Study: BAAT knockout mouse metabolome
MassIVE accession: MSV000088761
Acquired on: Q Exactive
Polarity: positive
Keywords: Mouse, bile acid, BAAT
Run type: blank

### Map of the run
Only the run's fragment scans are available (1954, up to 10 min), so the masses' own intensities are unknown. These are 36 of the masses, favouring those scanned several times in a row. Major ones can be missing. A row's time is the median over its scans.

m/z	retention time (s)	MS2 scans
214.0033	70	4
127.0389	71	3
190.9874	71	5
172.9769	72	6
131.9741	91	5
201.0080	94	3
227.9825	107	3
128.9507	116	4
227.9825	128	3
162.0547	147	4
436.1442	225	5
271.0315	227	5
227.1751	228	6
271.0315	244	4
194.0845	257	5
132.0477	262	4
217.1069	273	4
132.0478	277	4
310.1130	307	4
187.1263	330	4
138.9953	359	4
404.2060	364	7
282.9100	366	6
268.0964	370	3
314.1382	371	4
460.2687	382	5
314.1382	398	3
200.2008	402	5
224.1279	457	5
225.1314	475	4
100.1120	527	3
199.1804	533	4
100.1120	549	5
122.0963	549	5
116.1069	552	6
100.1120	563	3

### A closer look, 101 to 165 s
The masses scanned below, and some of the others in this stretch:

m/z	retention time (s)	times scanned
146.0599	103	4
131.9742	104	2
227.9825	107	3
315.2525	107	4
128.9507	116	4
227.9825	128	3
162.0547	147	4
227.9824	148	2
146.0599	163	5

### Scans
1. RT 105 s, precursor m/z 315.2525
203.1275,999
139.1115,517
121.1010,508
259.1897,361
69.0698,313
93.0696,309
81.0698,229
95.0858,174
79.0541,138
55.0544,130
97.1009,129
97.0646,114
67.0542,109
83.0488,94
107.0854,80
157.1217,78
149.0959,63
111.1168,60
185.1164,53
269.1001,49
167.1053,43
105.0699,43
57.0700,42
Putatively Dibutyl sebacate (C18H34O4, [M+H]+): CCCCOC(=O)CCCCCCCCC(=O)OCCCC. Compound class: Fatty Acyls.
Fragment ions: 55.0544 C4H7+; 57.0700 C4H9+ from *CCCC; 67.0542 C5H7+; 69.0698 C5H9+; 79.0541 C6H7+; 81.0698 C6H9+; 83.0488 C5H7O+; 93.0696 C7H9+; 95.0858 C7H11+; 97.0646 C6H9O+; 97.1009 C7H13+; 105.0699 C8H9+; 107.0854 C8H11+; 111.1168 C8H15+; 121.1010 C9H13+; 139.1115 C9H15O+; 149.0959 C10H13O+; 157.1217 C9H17O2+ from *CCCCC(=O)OCCCC; 185.1164 C10H17O3+; 203.1275 C10H19O4+; 259.1897 C14H27O4+ from *OC(=O)CCCCCCCCC(=O)OCCCC

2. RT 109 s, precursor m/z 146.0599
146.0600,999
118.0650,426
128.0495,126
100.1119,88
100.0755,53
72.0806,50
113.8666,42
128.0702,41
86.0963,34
Ion formula C9H8NO+; adduct and structure open. Confidence 1.00.
Fragment ions: 118.0650 C8H8N+ loss of CO; 128.0495 C9H6N+ loss of H2O; 146.0600 precursor

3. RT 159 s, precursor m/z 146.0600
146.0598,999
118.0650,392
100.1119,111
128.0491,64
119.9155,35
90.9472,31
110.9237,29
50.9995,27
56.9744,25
Ion formula C9H8NO+; adduct and structure open. Confidence 1.00. Class: Indoles and derivatives.
Fragment ions: 118.0650 C8H8N+ loss of CO; 128.0491 C9H6N+ loss of H2O; 146.0598 precursor

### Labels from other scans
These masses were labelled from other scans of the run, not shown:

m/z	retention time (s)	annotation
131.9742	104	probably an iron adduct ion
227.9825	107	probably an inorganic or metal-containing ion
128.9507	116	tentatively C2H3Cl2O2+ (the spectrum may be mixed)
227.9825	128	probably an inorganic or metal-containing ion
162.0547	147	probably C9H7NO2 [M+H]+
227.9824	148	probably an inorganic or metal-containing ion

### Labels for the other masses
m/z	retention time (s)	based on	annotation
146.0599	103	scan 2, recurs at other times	C9H8NO+ (perhaps background, or a peak's tail)
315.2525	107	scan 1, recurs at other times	putatively Dibutyl sebacate, C18H34O4 [M+H]+, usually a lab contaminant (perhaps background, or a peak's tail)
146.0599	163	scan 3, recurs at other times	C9H8NO+ (perhaps background, or a peak's tail)